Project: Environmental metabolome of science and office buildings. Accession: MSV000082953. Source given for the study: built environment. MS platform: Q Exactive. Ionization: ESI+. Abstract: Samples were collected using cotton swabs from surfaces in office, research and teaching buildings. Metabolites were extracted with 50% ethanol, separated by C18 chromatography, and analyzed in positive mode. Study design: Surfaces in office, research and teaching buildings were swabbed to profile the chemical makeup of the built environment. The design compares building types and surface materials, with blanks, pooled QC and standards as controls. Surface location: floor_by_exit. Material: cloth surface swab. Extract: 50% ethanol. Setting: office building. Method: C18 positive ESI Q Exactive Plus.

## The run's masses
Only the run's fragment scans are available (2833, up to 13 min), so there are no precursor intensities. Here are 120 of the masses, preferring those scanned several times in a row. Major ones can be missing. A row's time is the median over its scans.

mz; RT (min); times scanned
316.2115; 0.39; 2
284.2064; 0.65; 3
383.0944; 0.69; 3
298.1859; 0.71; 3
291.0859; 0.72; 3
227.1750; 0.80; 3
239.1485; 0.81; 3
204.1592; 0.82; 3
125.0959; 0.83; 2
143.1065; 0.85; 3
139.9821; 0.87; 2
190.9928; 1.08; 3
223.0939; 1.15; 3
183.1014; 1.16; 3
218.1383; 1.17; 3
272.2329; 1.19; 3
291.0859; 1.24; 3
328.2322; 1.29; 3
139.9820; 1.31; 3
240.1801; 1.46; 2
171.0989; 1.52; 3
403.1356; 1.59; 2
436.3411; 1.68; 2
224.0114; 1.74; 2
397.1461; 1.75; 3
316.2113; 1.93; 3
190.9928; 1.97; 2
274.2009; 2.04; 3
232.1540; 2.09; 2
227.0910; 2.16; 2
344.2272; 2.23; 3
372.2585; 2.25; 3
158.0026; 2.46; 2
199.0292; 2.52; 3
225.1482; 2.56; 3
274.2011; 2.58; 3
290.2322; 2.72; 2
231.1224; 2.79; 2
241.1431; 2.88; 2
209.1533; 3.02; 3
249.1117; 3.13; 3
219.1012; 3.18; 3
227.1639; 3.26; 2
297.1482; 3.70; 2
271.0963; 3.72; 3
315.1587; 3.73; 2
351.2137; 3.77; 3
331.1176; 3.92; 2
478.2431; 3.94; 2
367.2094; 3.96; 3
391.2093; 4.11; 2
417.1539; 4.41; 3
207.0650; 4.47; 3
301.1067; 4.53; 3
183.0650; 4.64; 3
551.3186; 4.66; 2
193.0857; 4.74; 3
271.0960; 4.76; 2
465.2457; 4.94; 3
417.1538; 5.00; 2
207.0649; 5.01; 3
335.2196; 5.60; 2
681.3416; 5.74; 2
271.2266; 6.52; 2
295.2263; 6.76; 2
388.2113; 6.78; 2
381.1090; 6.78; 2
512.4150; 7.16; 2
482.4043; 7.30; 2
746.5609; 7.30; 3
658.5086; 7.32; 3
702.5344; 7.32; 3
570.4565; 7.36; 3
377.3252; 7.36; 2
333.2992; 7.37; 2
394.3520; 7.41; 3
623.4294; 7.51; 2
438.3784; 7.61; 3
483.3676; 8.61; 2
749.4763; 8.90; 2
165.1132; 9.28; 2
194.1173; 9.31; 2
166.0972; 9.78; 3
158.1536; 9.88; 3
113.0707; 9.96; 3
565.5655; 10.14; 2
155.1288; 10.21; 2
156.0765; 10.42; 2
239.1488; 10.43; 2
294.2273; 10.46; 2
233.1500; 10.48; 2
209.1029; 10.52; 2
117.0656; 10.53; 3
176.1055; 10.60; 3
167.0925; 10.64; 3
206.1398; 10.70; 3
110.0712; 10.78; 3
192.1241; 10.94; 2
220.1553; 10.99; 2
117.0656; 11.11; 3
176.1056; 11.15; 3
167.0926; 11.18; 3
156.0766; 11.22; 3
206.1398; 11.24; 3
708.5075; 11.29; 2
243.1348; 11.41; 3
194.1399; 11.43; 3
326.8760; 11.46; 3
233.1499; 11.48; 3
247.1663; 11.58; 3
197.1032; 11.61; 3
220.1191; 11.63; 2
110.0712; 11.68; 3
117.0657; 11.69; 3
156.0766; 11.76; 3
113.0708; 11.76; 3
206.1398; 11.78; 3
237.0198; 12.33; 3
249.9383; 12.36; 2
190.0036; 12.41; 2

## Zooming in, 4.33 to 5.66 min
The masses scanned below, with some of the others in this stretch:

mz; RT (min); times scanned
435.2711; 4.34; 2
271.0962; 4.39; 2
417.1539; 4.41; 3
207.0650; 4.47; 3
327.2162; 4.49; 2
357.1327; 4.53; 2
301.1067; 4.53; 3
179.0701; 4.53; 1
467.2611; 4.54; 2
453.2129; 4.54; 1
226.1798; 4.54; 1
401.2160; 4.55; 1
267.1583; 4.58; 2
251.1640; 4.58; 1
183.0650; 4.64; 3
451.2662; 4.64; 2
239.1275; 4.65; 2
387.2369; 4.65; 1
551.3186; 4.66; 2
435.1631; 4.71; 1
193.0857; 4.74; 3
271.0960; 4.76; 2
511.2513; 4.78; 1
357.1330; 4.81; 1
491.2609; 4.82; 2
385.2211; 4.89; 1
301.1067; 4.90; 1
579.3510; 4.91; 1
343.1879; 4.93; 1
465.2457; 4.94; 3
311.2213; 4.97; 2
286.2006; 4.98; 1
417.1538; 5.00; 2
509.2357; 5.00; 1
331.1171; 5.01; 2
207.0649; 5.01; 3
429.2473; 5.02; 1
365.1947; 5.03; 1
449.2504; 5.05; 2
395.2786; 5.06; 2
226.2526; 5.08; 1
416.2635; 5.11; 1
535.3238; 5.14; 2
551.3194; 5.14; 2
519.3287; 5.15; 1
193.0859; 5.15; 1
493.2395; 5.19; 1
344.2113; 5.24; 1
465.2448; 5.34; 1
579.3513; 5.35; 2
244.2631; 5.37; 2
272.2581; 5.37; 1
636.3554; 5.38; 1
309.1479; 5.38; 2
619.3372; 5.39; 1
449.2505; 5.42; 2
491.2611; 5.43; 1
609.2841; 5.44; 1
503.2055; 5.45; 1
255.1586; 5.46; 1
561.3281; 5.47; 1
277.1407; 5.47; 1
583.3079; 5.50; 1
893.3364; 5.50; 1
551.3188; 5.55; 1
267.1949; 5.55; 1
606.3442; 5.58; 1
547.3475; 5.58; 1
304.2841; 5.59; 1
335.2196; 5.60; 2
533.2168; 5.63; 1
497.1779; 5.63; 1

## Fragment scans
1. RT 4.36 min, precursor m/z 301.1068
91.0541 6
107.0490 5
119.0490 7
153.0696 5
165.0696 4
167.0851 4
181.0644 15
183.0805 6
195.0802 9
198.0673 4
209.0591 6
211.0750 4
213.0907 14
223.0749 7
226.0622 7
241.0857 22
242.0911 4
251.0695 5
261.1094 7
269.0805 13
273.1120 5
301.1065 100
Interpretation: C17H17O5+; most likely C17H16O5 as [M+H]+. No structure assigned.
Assigned peaks:
  91.0541 C7H7+
  107.0490 C7H7O+
  119.0490 C8H7O+
  153.0696 C12H9+
  165.0696 C13H9+
  167.0851 C13H11+
  181.0644 C13H9O+
  183.0805 C13H11O+
  195.0802 C14H11O+
  198.0673 C13H10O2+•
  209.0591 C14H9O2+
  211.0750 C14H11O2+
  213.0907 C14H13O2+
  223.0749 C15H11O2+
  226.0622 C14H10O3+•
  241.0857 C15H13O3+
  251.0695 C16H11O3+
  269.0805 C16H13O4+
  273.1120 C16H17O4+
  301.1065 C17H17O5+ (precursor)

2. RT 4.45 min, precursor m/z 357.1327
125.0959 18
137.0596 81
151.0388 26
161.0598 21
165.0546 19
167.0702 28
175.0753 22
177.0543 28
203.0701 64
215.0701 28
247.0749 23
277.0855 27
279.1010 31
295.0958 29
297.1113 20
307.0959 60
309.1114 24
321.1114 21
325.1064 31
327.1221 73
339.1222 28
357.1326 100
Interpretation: The ion is C20H21O6+.
Assigned peaks:
  125.0959 C8H13O+
  137.0596 C8H9O2+
  151.0388 C8H7O3+
  161.0598 C10H9O2+
  165.0546 C9H9O3+
  167.0702 C9H11O3+
  175.0753 C11H11O2+
  177.0543 C10H9O3+
  203.0701 C12H11O3+
  215.0701 C13H11O3+
  247.0749 C17H11O2+
  277.0855 C18H13O3+
  279.1010 C18H15O3+
  295.0958 C18H15O4+
  297.1113 C18H17O4+
  307.0959 C19H15O4+
  309.1114 C19H17O4+
  321.1114 C20H17O4+
  325.1064 C19H17O5+
  327.1221 C19H19O5+
  339.1222 C20H19O5+
  357.1326 C20H21O6+ (precursor)

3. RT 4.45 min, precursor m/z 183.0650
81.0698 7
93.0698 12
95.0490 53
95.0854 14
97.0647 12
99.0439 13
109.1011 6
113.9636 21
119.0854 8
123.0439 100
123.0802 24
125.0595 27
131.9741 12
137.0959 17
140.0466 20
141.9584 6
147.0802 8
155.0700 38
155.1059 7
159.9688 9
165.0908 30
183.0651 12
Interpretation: C9H10O4, [M+H]+: Syringaldehyde or an isomer (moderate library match). COc1cc(C=O)cc(OC)c1O. (Benzenoids > Phenols).
Assigned peaks:
  95.0490 C6H7O+
  123.0439 C7H7O2+
  140.0466 C7H8O3+•
  155.0700 C8H11O3+
  183.0651 C9H11O4+ (precursor)

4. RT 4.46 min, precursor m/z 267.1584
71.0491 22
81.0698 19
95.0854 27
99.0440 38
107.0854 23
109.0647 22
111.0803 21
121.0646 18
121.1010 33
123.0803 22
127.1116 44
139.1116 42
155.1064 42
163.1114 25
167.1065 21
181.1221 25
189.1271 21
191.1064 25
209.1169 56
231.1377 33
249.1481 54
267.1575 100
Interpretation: The ion is C15H23O4+.
Assigned peaks:
  71.0491 C4H7O+
  81.0698 C6H9+
  95.0854 C7H11+
  99.0440 C5H7O2+
  107.0854 C8H11+
  109.0647 C7H9O+
  111.0803 C7H11O+
  121.0646 C8H9O+
  121.1010 C9H13+
  123.0803 C8H11O+
  127.1116 C8H15O+
  139.1116 C9H15O+
  155.1064 C9H15O2+
  163.1114 C11H15O+
  167.1065 C10H15O2+
  181.1221 C11H17O2+
  189.1271 C13H17O+
  191.1064 C12H15O2+
  209.1169 C12H17O3+
  231.1377 C15H19O2+
  249.1481 C15H21O3+
  267.1575 C15H23O4+ (precursor)

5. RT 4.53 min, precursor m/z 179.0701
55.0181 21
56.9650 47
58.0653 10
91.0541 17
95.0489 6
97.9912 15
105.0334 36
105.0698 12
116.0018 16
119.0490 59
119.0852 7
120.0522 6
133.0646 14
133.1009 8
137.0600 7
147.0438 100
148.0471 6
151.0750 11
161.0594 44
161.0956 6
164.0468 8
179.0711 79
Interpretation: Likely Coniferyl aldehyde, COc1cc(C=CC=O)ccc1O or a close isomer (C10H10O3, [M+H]+). Class: Phenols.
Assigned peaks:
  55.0181 C3H3O+
  91.0541 C7H7+
  95.0489 C6H7O+
  105.0334 C7H5O+
  105.0698 C8H9+
  119.0490 C8H7O+
  133.0646 C9H9O+
  137.0600 C8H9O2+
  147.0438 C9H7O2+
  151.0750 C9H11O2+
  161.0594 C10H9O2+
  179.0711 C10H11O3+ (precursor)
Structure candidates for C10H10O3 [M+H]+, most likely first:
  Coniferyl aldehyde, COc1cc(C=CC=O)ccc1O, p=0.19
  3-(3-hydroxy-4-methoxyphenyl)prop-2-enal, COc1ccc(C=CC=O)cc1O, p=0.07
  3-(2-hydroxy-3-methoxyphenyl)prop-2-enal, COc1cccc(C=CC=O)c1O, p=0.04
  other, p=0.70

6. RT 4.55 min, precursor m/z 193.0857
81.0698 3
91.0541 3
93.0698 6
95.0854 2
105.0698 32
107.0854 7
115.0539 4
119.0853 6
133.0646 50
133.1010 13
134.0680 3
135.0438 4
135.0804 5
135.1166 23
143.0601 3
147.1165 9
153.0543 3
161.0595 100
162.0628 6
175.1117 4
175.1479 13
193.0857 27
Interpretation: The ion is C11H13O3+.
Assigned peaks:
  93.0698 C7H9+
  105.0698 C8H9+
  107.0854 C8H11+
  119.0853 C9H11+
  133.0646 C9H9O+
  135.0804 C9H11O+
  161.0595 C10H9O2+
  193.0857 C11H13O3+ (precursor)

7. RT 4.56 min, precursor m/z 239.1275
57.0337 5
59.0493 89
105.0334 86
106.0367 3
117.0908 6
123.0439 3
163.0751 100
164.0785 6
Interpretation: C13H19O4+; most likely C13H18O4 as [M+H]+. No structure assigned. Class: Benzene and substituted derivatives.
Assigned peaks:
  57.0337 C3H5O+
  59.0493 C3H7O+
  105.0334 C7H5O+
  117.0908 C6H13O2+
  163.0751 C10H11O2+
Structure candidates for C13H18O4 [M+H]+, most likely first:
  1-(1-hydroxypropan-2-yloxy)propan-2-yl benzoate, CC(CO)OCC(C)OC(=O)c1ccccc1, p=0.05
  3-(3-hydroxypropoxy)propyl benzoate, O=C(OCCCOCCCO)c1ccccc1, p=0.04
  1-(2-hydroxypropoxy)propan-2-yl benzoate, CC(O)COCC(C)OC(=O)c1ccccc1, p=0.03
  other, p=0.88

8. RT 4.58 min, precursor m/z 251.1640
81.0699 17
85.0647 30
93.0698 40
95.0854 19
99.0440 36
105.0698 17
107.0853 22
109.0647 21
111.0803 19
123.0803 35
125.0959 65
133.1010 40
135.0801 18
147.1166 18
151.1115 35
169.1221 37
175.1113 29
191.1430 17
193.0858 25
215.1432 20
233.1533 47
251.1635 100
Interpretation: The ion is C15H23O3+.
Assigned peaks:
  81.0699 C6H9+
  85.0647 C5H9O+
  93.0698 C7H9+
  95.0854 C7H11+
  99.0440 C5H7O2+
  105.0698 C8H9+
  107.0853 C8H11+
  109.0647 C7H9O+
  111.0803 C7H11O+
  123.0803 C8H11O+
  125.0959 C8H13O+
  133.1010 C10H13+
  135.0801 C9H11O+
  147.1166 C11H15+
  151.1115 C10H15O+
  169.1221 C10H17O2+
  175.1113 C12H15O+
  191.1430 C13H19O+
  193.0858 C11H13O3+
  215.1432 C15H19O+
  233.1533 C15H21O2+
  251.1635 C15H23O3+ (precursor)

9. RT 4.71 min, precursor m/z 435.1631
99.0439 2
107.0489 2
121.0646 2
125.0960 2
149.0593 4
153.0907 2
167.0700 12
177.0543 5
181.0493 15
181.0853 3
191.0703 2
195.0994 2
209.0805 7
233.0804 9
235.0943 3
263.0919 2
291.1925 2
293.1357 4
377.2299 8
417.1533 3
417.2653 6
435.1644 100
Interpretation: C22H27O9+; most likely C22H26O9 as [M+H]+. No structure assigned.
Assigned peaks:
  99.0439 C5H7O2+
  107.0489 C7H7O+
  121.0646 C8H9O+
  125.0960 C8H13O+
  149.0593 C9H9O2+
  153.0907 C9H13O2+
  167.0700 C9H11O3+
  177.0543 C10H9O3+
  181.0493 C9H9O4+
  181.0853 C10H13O3+
  191.0703 C11H11O3+
  209.0805 C11H13O4+
  233.0804 C13H13O4+
  263.0919 C14H15O5+
  417.1533 C22H25O8+
  435.1644 C22H27O9+ (precursor)
Structure candidates for C22H26O9 [M+H]+, most likely first:
  Ciwujiatone, COc1cc(C(=O)C2COC(c3cc(OC)c(O)c(OC)c3)C2CO)cc(OC)c1O, p=0.18
  other, p=0.82

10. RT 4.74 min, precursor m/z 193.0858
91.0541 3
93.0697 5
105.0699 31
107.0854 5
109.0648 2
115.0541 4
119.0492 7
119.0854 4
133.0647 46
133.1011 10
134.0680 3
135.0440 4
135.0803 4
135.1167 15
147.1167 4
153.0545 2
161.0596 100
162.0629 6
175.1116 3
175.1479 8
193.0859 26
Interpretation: The ion is C11H13O3+.
Assigned peaks:
  93.0697 C7H9+
  105.0699 C8H9+
  107.0854 C8H11+
  119.0492 C8H7O+
  119.0854 C9H11+
  133.0647 C9H9O+
  135.0440 C8H7O2+
  161.0596 C10H9O2+
  193.0859 C11H13O3+ (precursor)

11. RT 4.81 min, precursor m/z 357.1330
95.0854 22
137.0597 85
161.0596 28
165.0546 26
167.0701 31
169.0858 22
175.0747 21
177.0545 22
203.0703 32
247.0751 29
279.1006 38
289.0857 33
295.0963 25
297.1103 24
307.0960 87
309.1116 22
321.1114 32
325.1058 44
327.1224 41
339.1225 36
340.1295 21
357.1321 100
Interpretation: The ion is C20H21O6+.
Assigned peaks:
  95.0854 C7H11+
  137.0597 C8H9O2+
  161.0596 C10H9O2+
  165.0546 C9H9O3+
  167.0701 C9H11O3+
  169.0858 C9H13O3+
  175.0747 C11H11O2+
  177.0545 C10H9O3+
  203.0703 C12H11O3+
  247.0751 C17H11O2+
  279.1006 C18H15O3+
  289.0857 C19H13O3+
  295.0963 C18H15O4+
  307.0960 C19H15O4+
  309.1116 C19H17O4+
  321.1114 C20H17O4+
  325.1058 C19H17O5+
  327.1224 C19H19O5+
  339.1225 C20H19O5+
  340.1295 C20H20O5+•
  357.1321 C20H21O6+ (precursor)

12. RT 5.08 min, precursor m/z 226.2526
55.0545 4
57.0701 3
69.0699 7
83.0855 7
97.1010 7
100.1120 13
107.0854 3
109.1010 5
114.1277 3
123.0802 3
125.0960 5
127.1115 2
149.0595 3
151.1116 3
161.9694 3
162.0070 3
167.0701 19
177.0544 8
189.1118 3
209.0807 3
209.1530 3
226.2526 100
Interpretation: The ion is C15H32N+. A better scan would help confirm this.

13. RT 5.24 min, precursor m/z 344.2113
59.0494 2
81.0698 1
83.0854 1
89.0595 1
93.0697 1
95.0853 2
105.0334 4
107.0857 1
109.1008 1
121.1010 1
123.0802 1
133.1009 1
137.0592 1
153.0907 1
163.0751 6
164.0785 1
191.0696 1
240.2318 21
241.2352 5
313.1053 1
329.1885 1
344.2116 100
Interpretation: By mass alone: 109.1008 C8H13+, 107.0857 C8H11+, 95.0853 C7H11+, 81.0698 C6H9+, 59.0494 C3H7O+.

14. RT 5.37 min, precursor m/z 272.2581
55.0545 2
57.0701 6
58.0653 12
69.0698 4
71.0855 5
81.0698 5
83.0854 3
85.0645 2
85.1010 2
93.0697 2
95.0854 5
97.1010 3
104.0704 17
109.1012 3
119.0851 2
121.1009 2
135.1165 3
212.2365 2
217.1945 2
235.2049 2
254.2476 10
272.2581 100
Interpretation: The ion is C16H34NO2+.
Assigned peaks:
  55.0545 C4H7+
  57.0701 C4H9+
  69.0698 C5H9+
  71.0855 C5H11+
  81.0698 C6H9+
  83.0854 C6H11+
  85.0645 C5H9O+
  85.1010 C6H13+
  93.0697 C7H9+
  95.0854 C7H11+
  97.1010 C7H13+
  109.1012 C8H13+
  119.0851 C9H11+
  121.1009 C9H13+
  135.1165 C10H15+
  212.2365 C14H30N+
  254.2476 C16H32NO+
  272.2581 C16H34NO2+ (precursor)

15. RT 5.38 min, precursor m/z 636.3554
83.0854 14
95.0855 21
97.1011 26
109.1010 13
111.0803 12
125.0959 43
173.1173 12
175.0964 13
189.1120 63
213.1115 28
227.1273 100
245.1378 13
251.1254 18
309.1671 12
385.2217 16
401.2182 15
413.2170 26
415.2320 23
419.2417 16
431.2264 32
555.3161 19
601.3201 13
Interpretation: C30H54NO13+; most likely C30H50O13 as [M+NH4]+. No structure assigned.
Assigned peaks:
  83.0854 C6H11+
  95.0855 C7H11+
  97.1011 C7H13+
  109.1010 C8H13+
  111.0803 C7H11O+
  125.0959 C8H13O+
  173.1173 C9H17O3+
  175.0964 C8H15O4+
  189.1120 C9H17O4+
  213.1115 C11H17O4+
  227.1273 C12H19O4+
  245.1378 C12H21O5+
  385.2217 C20H33O7+
  413.2170 C21H33O8+
  415.2320 C21H35O8+
  431.2264 C21H35O9+
  555.3161 C29H47O10+
  601.3201 C30H49O12+

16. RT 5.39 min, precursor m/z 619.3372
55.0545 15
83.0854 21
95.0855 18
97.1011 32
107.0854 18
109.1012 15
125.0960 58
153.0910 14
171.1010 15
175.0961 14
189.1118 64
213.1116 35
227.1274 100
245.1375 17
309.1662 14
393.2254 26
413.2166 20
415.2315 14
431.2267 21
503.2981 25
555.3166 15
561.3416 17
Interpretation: By mass alone: 171.1010 C9H15O3+, 153.0910 C9H13O2+, 125.0960 C8H13O+, 109.1012 C8H13+, 107.0854 C8H11+, 97.1011 C7H13+, 95.0855 C7H11+, 83.0854 C6H11+, 55.0545 C4H7+. Ranked ion formulas (unconfirmed): C36H47N2O7+, score 0.33.

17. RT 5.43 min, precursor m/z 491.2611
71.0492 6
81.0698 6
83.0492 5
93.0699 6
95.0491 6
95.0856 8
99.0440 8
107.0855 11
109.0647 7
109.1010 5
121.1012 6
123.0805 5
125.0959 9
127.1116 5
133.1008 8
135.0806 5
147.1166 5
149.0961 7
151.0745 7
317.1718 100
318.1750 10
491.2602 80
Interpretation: By mass alone: 149.0961 C10H13O+, 135.0806 C9H11O+, 133.1008 C10H13+, 125.0959 C8H13O+, 123.0805 C8H11O+, 121.1012 C9H13+, 109.1010 C8H13+, 109.0647 C7H9O+, 107.0855 C8H11+, 99.0440 C5H7O2+, 95.0856 C7H11+, 95.0491 C6H7O+, 93.0699 C7H9+, 81.0698 C6H9+, 71.0492 C4H7O+. Ranked ion formulas (unconfirmed): C25H40NaO8+, score 0.32.

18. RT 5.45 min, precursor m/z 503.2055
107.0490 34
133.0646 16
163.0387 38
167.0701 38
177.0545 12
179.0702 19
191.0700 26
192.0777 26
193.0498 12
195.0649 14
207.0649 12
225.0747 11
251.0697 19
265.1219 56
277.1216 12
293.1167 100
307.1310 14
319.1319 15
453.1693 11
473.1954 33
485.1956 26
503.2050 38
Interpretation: The ion is C30H31O7+.
Assigned peaks:
  107.0490 C7H7O+
  133.0646 C9H9O+
  163.0387 C9H7O3+
  167.0701 C9H11O3+
  177.0545 C10H9O3+
  179.0702 C10H11O3+
  191.0700 C11H11O3+
  192.0777 C11H12O3+•
  193.0498 C10H9O4+
  195.0649 C10H11O4+
  207.0649 C11H11O4+
  225.0747 C11H13O5+
  251.0697 C16H11O3+
  265.1219 C18H17O2+
  277.1216 C19H17O2+
  293.1167 C19H17O3+
  319.1319 C21H19O3+
  453.1693 C29H25O5+
  473.1954 C29H29O6+
  485.1956 C30H29O6+
  503.2050 C30H31O7+ (precursor)

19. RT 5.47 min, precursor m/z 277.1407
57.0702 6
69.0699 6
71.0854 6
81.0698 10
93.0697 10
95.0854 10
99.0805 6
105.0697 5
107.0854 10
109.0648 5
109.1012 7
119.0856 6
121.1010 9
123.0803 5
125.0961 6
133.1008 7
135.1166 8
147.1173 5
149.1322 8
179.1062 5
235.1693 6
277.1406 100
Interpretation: C14H22NaO4+; most likely C14H22O4 as [M+Na]+. No structure assigned.
Assigned peaks:
  57.0702 C4H9+
  69.0699 C5H9+
  71.0854 C5H11+
  81.0698 C6H9+
  93.0697 C7H9+
  95.0854 C7H11+
  99.0805 C6H11O+
  105.0697 C8H9+
  107.0854 C8H11+
  109.0648 C7H9O+
  109.1012 C8H13+
  119.0856 C9H11+
  121.1010 C9H13+
  123.0803 C8H11O+
  125.0961 C8H13O+
  133.1008 C10H13+
  135.1166 C10H15+
  147.1173 C11H15+
  149.1322 C11H17+
  179.1062 C11H15O2+
  277.1406 C14H22NaO4+ (precursor)

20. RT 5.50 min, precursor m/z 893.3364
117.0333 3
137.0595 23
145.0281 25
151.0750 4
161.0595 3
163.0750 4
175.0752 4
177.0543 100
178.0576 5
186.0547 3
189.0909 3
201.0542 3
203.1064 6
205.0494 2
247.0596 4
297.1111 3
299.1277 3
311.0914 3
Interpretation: The ion is C50H53O15+.
Assigned peaks:
  137.0595 C8H9O2+
  145.0281 C9H5O2+
  151.0750 C9H11O2+
  163.0750 C10H11O2+
  175.0752 C11H11O2+
  177.0543 C10H9O3+
  203.1064 C13H15O2+
  247.0596 C13H11O5+

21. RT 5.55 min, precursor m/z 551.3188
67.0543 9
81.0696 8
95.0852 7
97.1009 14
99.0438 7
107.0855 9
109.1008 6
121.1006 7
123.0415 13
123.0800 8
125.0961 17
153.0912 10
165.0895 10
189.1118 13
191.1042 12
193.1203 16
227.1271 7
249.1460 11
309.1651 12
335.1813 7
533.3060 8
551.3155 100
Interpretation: The ion is C28H48NaO9+. This ion alone may not settle the call.
Assigned peaks:
  67.0543 C5H7+
  81.0696 C6H9+
  95.0852 C7H11+
  97.1009 C7H13+
  99.0438 C5H7O2+
  107.0855 C8H11+
  109.1008 C8H13+
  121.1006 C9H13+
  123.0415 C5H8NaO2+
  123.0800 C8H11O+
  125.0961 C8H13O+
  153.0912 C9H13O2+
  189.1118 C9H17O4+
  191.1042 C10H16NaO2+
  193.1203 C10H18NaO2+
  227.1271 C12H19O4+
  249.1460 C13H22NaO3+
  533.3060 C28H46NaO8+
  551.3155 C28H48NaO9+ (precursor)

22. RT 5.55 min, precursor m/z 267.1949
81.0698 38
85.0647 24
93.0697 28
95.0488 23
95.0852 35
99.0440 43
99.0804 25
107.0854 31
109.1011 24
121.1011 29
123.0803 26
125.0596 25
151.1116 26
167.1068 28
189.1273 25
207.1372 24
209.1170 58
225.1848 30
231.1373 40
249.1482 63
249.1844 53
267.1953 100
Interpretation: The ion is C16H27O3+.
Assigned peaks:
  81.0698 C6H9+
  85.0647 C5H9O+
  93.0697 C7H9+
  95.0488 C6H7O+
  95.0852 C7H11+
  99.0440 C5H7O2+
  99.0804 C6H11O+
  107.0854 C8H11+
  109.1011 C8H13+
  121.1011 C9H13+
  123.0803 C8H11O+
  125.0596 C7H9O2+
  151.1116 C10H15O+
  167.1068 C10H15O2+
  189.1273 C13H17O+
  207.1372 C13H19O2+
  209.1170 C12H17O3+
  225.1848 C14H25O2+
  249.1844 C16H25O2+
  267.1953 C16H27O3+ (precursor)

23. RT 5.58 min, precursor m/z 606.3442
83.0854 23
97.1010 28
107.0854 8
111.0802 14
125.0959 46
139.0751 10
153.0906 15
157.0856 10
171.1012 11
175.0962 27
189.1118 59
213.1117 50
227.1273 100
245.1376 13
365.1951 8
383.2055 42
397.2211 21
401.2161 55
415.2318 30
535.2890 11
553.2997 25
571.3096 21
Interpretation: By mass alone: 171.1012 C9H15O3+, 157.0856 C8H13O3+, 125.0959 C8H13O+, 111.0802 C7H11O+, 107.0854 C8H11+, 97.1010 C7H13+, 83.0854 C6H11+.

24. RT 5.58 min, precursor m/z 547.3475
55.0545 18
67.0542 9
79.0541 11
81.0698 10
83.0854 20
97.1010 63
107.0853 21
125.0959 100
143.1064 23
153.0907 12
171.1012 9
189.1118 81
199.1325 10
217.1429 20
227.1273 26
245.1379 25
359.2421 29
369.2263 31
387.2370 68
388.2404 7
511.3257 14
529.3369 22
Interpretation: C28H51O10+; most likely C28H50O10 as [M+H]+. No structure assigned.
Assigned peaks:
  55.0545 C4H7+
  67.0542 C5H7+
  79.0541 C6H7+
  81.0698 C6H9+
  83.0854 C6H11+
  97.1010 C7H13+
  107.0853 C8H11+
  125.0959 C8H13O+
  143.1064 C8H15O2+
  153.0907 C9H13O2+
  171.1012 C9H15O3+
  189.1118 C9H17O4+
  199.1325 C11H19O3+
  217.1429 C11H21O4+
  227.1273 C12H19O4+
  245.1379 C12H21O5+
  359.2421 C19H35O6+
  369.2263 C20H33O6+
  387.2370 C20H35O7+
  511.3257 C28H47O8+
  529.3369 C28H49O9+

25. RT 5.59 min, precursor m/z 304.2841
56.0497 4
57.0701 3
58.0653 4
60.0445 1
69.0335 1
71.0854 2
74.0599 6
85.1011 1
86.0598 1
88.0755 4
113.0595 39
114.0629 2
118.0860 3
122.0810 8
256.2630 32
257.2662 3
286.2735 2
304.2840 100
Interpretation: The ion is C17H38NO3+. Class: Organonitrogen compounds.
Assigned peaks:
  56.0497 C3H6N+
  57.0701 C4H9+
  58.0653 C3H8N+
  71.0854 C5H11+
  74.0599 C3H8NO+
  88.0755 C4H10NO+
  113.0595 C6H9O2+
  118.0860 C5H12NO2+
  122.0810 C4H12NO3+
  256.2630 C16H34NO+
  286.2735 C17H36NO2+
  304.2840 C17H38NO3+ (precursor)

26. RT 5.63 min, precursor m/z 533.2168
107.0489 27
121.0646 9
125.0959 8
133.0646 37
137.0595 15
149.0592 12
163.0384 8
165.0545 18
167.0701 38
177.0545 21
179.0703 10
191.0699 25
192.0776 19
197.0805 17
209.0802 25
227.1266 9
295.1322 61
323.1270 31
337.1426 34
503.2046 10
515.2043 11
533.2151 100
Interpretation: Precursor ion composition C31H33O8+; no structure assigned.
Assigned peaks:
  107.0489 C7H7O+
  121.0646 C8H9O+
  125.0959 C8H13O+
  133.0646 C9H9O+
  137.0595 C8H9O2+
  149.0592 C9H9O2+
  163.0384 C9H7O3+
  165.0545 C9H9O3+
  167.0701 C9H11O3+
  177.0545 C10H9O3+
  179.0703 C10H11O3+
  191.0699 C11H11O3+
  192.0776 C11H12O3+•
  197.0805 C10H13O4+
  209.0802 C11H13O4+
  227.1266 C12H19O4+
  295.1322 C19H19O3+
  323.1270 C20H19O4+
  337.1426 C21H21O4+
  503.2046 C30H31O7+
  515.2043 C31H31O7+
  533.2151 C31H33O8+ (precursor)

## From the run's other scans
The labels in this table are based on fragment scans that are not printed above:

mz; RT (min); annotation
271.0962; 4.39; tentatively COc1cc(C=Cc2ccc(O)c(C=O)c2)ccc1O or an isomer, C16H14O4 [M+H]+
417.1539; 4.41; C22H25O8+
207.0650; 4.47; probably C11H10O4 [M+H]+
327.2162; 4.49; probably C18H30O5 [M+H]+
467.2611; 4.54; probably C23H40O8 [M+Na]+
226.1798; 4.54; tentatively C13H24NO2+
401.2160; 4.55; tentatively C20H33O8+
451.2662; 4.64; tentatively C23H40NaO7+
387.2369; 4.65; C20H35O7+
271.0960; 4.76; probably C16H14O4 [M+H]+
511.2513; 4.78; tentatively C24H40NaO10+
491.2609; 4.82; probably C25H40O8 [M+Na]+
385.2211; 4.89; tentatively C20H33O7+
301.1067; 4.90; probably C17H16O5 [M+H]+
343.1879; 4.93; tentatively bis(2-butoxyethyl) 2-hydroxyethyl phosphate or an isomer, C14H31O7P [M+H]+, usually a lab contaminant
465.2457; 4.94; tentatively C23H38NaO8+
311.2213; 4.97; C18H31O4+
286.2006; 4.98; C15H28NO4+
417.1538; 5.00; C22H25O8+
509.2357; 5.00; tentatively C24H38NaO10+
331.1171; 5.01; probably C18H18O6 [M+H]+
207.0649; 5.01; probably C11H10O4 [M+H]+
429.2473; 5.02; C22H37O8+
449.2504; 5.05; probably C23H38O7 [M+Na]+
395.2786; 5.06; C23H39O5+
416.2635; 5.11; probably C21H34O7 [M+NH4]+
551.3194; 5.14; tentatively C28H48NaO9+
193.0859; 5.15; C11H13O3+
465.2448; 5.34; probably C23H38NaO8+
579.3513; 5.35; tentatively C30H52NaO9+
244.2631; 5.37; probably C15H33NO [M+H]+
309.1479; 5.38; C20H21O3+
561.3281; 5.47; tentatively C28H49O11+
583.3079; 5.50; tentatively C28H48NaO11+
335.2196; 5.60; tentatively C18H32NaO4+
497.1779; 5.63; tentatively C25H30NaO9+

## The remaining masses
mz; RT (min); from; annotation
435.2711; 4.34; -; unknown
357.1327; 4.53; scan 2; C20H21O6+
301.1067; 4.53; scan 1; probably C17H16O5 [M+H]+
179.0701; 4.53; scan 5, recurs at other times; likely Coniferyl aldehyde or an isomer, C10H10O3 [M+H]+ (perhaps background, or a peak's tail)
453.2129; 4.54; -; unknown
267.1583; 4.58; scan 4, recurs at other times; C15H23O4+ (perhaps background, or a peak's tail)
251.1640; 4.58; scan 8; C15H23O3+
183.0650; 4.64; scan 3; tentatively Syringaldehyde or an isomer, C9H10O4 [M+H]+
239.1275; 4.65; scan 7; probably C13H18O4 [M+H]+
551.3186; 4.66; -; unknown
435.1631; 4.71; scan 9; probably C22H26O9 [M+H]+
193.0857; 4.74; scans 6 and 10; C11H13O3+
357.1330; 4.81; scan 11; C20H21O6+
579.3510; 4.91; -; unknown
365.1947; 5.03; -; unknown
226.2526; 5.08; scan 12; probably C15H32N+
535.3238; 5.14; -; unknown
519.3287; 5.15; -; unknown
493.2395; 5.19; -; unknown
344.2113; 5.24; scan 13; unknown
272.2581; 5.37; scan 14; C16H34NO2+
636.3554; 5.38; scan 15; probably C30H50O13 [M+NH4]+
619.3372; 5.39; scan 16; unknown
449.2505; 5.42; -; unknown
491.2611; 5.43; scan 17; unknown
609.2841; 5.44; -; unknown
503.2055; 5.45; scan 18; C30H31O7+
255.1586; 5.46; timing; probably [M+H]+ of the molecule that gives 277.1407 (C14H22O4)
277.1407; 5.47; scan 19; probably C14H22O4 [M+Na]+
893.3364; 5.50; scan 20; C50H53O15+
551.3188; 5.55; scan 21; probably C28H48NaO9+
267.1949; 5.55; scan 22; C16H27O3+
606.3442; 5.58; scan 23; unknown
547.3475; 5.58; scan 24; probably C28H50O10 [M+H]+
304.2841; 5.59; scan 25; C17H38NO3+
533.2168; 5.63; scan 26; C31H33O8+

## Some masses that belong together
- At 5.47 min, 2 masses probably come from one molecule, C14H22O4: 277.1407 [M+Na]+ and 255.1586 [M+H]+.